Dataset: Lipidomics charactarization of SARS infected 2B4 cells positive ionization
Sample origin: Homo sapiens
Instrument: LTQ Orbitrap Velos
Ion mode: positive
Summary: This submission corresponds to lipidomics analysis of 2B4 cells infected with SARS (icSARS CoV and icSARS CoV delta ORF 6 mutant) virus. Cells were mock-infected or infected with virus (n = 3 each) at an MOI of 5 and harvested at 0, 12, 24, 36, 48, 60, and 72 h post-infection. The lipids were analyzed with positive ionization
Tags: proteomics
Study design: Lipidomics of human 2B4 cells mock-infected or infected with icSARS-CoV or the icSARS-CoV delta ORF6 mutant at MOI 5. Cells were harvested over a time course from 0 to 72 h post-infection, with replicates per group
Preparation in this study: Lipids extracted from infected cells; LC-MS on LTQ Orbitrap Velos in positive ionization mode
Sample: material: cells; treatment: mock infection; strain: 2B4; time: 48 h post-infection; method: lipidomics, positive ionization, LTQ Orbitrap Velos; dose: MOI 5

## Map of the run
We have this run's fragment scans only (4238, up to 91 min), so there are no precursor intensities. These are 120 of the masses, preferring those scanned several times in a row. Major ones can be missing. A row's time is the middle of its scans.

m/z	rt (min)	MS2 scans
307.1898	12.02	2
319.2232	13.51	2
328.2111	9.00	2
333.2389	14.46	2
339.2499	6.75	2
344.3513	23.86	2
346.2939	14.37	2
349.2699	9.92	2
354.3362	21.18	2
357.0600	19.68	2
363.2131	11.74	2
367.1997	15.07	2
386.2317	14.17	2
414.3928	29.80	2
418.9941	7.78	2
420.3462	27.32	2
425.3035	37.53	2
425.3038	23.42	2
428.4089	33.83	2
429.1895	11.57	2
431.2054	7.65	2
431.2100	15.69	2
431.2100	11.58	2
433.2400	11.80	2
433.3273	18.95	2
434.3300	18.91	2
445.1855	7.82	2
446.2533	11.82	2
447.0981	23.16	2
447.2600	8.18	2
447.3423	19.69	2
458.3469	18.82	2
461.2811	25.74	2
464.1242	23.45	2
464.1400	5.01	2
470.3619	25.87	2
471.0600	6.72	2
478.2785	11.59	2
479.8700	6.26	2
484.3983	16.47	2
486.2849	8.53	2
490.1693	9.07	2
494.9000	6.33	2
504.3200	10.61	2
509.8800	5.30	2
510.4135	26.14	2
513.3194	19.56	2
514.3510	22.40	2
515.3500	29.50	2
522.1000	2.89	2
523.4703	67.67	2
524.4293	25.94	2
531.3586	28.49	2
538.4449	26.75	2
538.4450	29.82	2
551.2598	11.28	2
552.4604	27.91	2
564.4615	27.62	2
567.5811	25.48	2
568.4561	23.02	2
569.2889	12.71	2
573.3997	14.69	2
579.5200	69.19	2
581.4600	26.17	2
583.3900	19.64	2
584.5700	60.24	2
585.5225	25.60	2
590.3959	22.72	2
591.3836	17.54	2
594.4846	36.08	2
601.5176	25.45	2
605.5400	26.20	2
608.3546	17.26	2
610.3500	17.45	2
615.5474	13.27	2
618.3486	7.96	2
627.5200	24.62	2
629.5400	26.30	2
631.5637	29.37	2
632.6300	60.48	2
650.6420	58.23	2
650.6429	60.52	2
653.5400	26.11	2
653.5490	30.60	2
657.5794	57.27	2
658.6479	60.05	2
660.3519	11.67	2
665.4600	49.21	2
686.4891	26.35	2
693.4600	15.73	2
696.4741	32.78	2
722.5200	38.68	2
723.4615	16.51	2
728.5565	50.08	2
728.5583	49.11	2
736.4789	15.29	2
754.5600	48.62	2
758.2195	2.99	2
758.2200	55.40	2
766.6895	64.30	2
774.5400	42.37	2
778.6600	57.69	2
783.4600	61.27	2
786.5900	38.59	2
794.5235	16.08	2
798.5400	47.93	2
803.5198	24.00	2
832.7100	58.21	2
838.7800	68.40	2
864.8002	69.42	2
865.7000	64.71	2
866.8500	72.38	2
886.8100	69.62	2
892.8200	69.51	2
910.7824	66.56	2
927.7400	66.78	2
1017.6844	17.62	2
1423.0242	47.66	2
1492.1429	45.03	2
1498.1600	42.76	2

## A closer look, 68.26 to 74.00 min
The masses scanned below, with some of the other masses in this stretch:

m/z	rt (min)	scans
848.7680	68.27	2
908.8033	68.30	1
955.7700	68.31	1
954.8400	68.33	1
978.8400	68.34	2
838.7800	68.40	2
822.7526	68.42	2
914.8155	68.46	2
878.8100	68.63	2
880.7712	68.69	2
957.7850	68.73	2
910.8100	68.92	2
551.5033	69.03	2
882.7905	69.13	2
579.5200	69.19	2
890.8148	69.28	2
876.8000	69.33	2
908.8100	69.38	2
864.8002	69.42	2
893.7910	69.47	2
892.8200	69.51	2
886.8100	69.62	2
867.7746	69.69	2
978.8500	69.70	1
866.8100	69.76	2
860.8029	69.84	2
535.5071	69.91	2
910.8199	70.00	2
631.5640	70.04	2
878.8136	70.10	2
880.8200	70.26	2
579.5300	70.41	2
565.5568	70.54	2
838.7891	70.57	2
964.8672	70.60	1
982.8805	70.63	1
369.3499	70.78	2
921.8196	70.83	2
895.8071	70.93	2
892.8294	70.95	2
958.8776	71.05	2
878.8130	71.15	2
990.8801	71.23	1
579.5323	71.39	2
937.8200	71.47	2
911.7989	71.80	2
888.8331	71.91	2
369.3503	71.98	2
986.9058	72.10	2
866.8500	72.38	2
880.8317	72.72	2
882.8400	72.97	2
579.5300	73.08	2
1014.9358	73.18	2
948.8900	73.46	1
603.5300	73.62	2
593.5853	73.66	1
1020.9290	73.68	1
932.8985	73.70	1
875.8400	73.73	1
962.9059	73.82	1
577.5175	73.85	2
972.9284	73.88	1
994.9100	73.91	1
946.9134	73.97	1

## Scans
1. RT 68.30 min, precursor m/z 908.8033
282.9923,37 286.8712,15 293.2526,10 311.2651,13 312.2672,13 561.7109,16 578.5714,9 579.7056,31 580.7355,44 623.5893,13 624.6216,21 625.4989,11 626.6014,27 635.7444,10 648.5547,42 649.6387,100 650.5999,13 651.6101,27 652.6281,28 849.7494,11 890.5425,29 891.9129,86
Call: Tentative composition C59H106NO5+. This scan alone may not settle the call.

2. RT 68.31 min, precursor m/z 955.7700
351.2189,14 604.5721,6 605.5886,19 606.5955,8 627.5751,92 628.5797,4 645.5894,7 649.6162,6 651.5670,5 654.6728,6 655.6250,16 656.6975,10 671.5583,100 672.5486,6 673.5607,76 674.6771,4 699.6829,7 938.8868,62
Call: Ion formula C61H104NaO6+; adduct and structure open. This scan alone may not settle the call.

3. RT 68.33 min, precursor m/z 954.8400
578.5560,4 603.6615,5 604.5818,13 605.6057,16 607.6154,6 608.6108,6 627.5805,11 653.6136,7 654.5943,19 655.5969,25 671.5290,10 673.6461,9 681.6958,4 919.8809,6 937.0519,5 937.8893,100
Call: Tentative composition C61H110NO6+. The selected precursor is its M+2 isotope peak.

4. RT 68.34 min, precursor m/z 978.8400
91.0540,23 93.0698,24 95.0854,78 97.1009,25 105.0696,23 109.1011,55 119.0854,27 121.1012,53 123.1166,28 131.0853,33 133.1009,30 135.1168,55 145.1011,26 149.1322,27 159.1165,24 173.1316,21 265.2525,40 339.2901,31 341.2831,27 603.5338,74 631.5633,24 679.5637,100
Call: Likely formula C63H108O6 ([M+NH4]+, ion C63H112NO6+). Likely class: Glycerolipids.
Fragment ions: m/z 91.0540 C7H7+ | m/z 93.0698 C7H9+ | m/z 95.0854 C7H11+ | m/z 97.1009 C7H13+ | m/z 105.0696 C8H9+ | m/z 109.1011 C8H13+ | m/z 119.0854 C9H11+ | m/z 121.1012 C9H13+ | m/z 123.1166 C9H15+ | m/z 131.0853 C10H11+ | m/z 133.1009 C10H13+ | m/z 135.1168 C10H15+ | m/z 145.1011 C11H13+ | m/z 149.1322 C11H17+ | m/z 159.1165 C12H15+ | m/z 173.1316 C13H17+ | m/z 265.2525 C18H33O+ | m/z 339.2901 C21H39O3+ | m/z 341.2831 C24H37O+ | m/z 603.5338 C39H71O4+ | m/z 631.5633 C41H75O4+ | m/z 679.5637 C45H75O4+

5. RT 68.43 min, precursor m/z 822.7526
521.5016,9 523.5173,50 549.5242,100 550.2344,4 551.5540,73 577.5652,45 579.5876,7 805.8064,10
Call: Ion formula C51H100NO6+; adduct and structure open. This scan alone may not settle the call.

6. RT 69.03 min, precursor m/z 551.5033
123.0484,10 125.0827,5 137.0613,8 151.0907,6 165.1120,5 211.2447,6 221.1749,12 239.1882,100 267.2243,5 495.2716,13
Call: Ion formula C35H67O4+; adduct and structure open. This scan alone may not settle the call.

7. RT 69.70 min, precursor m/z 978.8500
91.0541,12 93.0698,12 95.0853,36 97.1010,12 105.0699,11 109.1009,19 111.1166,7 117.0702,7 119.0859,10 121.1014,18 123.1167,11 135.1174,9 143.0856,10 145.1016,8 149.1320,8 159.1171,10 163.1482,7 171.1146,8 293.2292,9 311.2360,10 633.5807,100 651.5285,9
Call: Likely formula C63H108O6 ([M+NH4]+, ion C63H112NO6+). Likely class: Glycerolipids.
Fragment ions: m/z 91.0541 C7H7+ | m/z 93.0698 C7H9+ | m/z 95.0853 C7H11+ | m/z 97.1010 C7H13+ | m/z 105.0699 C8H9+ | m/z 109.1009 C8H13+ | m/z 111.1166 C8H15+ | m/z 117.0702 C9H9+ | m/z 119.0859 C9H11+ | m/z 121.1014 C9H13+ | m/z 123.1167 C9H15+ | m/z 135.1174 C10H15+ | m/z 143.0856 C11H11+ | m/z 145.1016 C11H13+ | m/z 149.1320 C11H17+ | m/z 159.1171 C12H15+ | m/z 163.1482 C12H19+ | m/z 311.2360 C22H31O+ | m/z 633.5807 C41H77O4+

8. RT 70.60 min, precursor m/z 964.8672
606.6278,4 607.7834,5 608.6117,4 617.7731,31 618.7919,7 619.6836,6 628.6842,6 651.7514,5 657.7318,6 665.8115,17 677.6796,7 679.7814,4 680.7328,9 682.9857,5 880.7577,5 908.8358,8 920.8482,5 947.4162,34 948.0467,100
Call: Tentative composition C63H114NO5+. This ion alone may not settle the call. Some main peaks are unassigned, so the spectrum may be mixed.

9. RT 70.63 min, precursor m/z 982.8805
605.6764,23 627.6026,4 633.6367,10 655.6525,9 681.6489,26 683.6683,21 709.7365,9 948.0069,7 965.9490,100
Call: Tentative composition C63H116NO6+. This scan alone may not settle the call. Some main peaks are unassigned, so the spectrum may be mixed.

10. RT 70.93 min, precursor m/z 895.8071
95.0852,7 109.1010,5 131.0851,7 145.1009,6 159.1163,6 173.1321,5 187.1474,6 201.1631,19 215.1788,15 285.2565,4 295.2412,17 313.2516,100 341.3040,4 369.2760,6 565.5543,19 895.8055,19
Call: Likely formula C59H106O5 ([M+H]+, ion C59H107O5+). Likely class: Glycerolipids.
Fragment ions: m/z 95.0852 C7H11+ | m/z 109.1010 C8H13+ | m/z 131.0851 C10H11+ | m/z 145.1009 C11H13+ | m/z 159.1163 C12H15+ | m/z 173.1321 C13H17+ | m/z 187.1474 C14H19+ | m/z 201.1631 C15H21+ | m/z 215.1788 C16H23+ | m/z 285.2565 C21H33+ | m/z 295.2412 C22H31+ | m/z 313.2516 C22H33O+ | m/z 341.3040 C21H41O3+ | m/z 565.5543 C37H73O3+ | m/z 895.8055 C59H107O5+ (precursor)

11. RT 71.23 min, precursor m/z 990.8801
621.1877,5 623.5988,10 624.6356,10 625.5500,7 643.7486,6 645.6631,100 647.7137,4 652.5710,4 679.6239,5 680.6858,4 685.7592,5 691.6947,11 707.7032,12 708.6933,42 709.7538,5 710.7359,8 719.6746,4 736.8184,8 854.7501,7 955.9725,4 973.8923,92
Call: Tentative composition C65H116NO5+. This ion alone may not settle the call.

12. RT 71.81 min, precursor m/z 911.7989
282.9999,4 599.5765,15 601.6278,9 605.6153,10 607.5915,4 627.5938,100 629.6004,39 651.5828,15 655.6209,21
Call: Tentative composition C57H108NaO6+.
Fragment ions: m/z 599.5765 C41H75O2+ | m/z 601.6278 C42H81O+ | m/z 627.5938 C39H79O5+ | m/z 655.6209 C41H83O5+

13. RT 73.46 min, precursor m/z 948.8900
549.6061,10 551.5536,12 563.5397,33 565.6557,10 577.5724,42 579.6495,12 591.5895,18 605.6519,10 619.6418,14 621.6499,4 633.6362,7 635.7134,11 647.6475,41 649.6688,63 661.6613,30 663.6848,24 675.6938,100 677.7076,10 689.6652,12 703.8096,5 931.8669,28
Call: Tentative composition C60H118NO6+. This scan alone may not settle the call.

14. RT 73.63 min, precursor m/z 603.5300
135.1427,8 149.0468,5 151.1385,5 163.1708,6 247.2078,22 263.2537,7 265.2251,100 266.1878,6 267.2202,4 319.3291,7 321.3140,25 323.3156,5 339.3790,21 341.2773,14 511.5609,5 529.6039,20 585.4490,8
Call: Ion formula C39H71O4+; adduct and structure open. This scan alone may not settle the call. Some main peaks are unassigned, so the spectrum may be mixed.

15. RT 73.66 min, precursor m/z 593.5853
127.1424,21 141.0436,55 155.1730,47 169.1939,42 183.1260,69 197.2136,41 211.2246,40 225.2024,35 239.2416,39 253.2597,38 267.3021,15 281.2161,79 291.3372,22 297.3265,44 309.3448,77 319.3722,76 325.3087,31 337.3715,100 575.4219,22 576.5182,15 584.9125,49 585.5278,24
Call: Tentative composition C39H77O3+. This scan alone may not settle the call. Some main peaks are unassigned, so the spectrum may be mixed.

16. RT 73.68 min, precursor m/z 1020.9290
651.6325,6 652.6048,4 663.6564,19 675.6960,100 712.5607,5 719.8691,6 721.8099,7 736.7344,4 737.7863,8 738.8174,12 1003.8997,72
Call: Tentative composition C67H122NO5+. This ion alone may not settle the call.

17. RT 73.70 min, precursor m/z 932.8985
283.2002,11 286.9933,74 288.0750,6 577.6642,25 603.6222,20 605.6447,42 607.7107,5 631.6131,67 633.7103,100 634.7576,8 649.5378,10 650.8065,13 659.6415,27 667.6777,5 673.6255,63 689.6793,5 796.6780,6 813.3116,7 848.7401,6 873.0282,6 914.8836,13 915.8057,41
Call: Tentative composition C60H118NO5+.

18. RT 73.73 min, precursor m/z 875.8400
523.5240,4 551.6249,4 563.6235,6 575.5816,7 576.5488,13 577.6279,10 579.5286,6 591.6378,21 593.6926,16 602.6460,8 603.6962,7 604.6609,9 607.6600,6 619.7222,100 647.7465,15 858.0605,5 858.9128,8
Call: Ion formula C57H111O5+; adduct and structure open. This scan alone may not settle the call.

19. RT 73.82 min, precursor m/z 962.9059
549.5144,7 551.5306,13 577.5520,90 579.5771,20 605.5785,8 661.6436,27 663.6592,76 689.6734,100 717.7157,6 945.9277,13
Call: Tentative composition C61H120NO6+. This scan alone may not settle the call.

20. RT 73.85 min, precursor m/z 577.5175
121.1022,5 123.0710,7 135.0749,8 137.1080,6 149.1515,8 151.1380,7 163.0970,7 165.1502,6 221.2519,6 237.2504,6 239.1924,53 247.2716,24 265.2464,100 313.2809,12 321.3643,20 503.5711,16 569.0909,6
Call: Ion formula C37H69O4+; adduct and structure open. This scan alone may not settle the call. Some main peaks are unassigned, so the spectrum may be mixed.

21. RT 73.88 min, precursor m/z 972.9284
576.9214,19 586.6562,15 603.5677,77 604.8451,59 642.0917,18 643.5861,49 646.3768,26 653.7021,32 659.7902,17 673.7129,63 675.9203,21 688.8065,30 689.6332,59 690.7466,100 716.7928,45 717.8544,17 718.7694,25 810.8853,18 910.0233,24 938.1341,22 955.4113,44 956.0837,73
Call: Tentative composition C63H122NO5+.

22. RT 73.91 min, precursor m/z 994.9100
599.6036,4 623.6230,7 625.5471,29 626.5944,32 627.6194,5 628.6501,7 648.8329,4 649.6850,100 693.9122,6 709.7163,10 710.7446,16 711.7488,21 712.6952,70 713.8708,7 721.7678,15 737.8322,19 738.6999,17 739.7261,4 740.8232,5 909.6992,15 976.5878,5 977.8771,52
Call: Ion formula C63H121NNaO5+; adduct and structure open. This ion alone may not settle the call.
Fragment ions: m/z 649.6850 C44H89O2+ | m/z 709.7163 C48H94NaO+ | m/z 739.7261 C49H96NaO2+

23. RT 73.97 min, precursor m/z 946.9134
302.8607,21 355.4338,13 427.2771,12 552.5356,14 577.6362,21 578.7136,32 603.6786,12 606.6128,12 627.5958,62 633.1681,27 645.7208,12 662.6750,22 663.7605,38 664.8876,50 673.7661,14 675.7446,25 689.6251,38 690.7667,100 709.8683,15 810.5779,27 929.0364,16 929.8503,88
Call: Tentative composition C61H120NO5+. This scan alone may not settle the call.

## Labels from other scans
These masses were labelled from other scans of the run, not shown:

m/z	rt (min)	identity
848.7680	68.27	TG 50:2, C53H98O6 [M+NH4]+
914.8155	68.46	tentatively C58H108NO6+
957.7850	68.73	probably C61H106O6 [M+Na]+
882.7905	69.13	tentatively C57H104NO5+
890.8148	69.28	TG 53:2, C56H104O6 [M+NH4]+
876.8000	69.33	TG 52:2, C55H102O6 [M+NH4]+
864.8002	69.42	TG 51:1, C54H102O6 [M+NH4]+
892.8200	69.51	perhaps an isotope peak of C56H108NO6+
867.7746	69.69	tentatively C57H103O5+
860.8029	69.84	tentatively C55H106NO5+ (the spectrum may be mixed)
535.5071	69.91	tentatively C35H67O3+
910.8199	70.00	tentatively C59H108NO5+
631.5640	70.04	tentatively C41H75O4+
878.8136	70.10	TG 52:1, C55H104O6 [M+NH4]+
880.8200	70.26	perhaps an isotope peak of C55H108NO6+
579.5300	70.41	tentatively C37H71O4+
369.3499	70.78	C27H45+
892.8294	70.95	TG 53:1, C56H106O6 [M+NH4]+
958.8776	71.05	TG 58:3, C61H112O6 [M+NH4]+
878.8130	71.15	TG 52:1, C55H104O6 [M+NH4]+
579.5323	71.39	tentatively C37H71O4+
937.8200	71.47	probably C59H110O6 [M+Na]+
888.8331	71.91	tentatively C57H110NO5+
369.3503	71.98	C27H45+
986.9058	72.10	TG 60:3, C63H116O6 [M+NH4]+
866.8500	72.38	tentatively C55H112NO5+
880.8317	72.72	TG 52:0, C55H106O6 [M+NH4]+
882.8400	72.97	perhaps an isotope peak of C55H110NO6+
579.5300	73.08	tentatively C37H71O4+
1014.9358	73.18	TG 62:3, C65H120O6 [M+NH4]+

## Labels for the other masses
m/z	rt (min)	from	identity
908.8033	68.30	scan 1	tentatively C59H106NO5+
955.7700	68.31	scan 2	probably C61H104NaO6+
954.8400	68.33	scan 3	perhaps an isotope peak of C61H110NO6+
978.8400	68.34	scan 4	probably C63H108O6 [M+NH4]+
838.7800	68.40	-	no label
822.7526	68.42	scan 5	probably C51H100NO6+
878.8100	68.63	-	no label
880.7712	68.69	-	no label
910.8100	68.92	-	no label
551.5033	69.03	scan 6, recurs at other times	probably C35H67O4+ (perhaps background, or a peak's tail)
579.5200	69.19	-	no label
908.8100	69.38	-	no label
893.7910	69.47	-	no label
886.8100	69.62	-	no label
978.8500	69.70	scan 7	probably C63H108O6 [M+NH4]+
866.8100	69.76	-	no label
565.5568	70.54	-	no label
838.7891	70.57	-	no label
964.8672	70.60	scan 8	tentatively C63H114NO5+ (the spectrum may be mixed)
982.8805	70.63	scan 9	tentatively C63H116NO6+ (the spectrum may be mixed)
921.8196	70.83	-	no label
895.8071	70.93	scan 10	probably C59H106O5 [M+H]+
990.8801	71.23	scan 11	tentatively C65H116NO5+
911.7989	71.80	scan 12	tentatively C57H108NaO6+
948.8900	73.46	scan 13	tentatively C60H118NO6+
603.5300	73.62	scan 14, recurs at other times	probably C39H71O4+ (the spectrum may be mixed) (perhaps background, or a peak's tail)
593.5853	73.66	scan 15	tentatively C39H77O3+ (the spectrum may be mixed)
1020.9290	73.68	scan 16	tentatively C67H122NO5+
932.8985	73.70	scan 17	tentatively C60H118NO5+
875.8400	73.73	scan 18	probably C57H111O5+
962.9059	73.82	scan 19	tentatively C61H120NO6+
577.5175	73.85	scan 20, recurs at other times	probably C37H69O4+ (the spectrum may be mixed) (perhaps background, or a peak's tail)
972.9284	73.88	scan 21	tentatively C63H122NO5+
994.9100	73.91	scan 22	probably C63H121NNaO5+
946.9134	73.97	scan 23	tentatively C61H120NO5+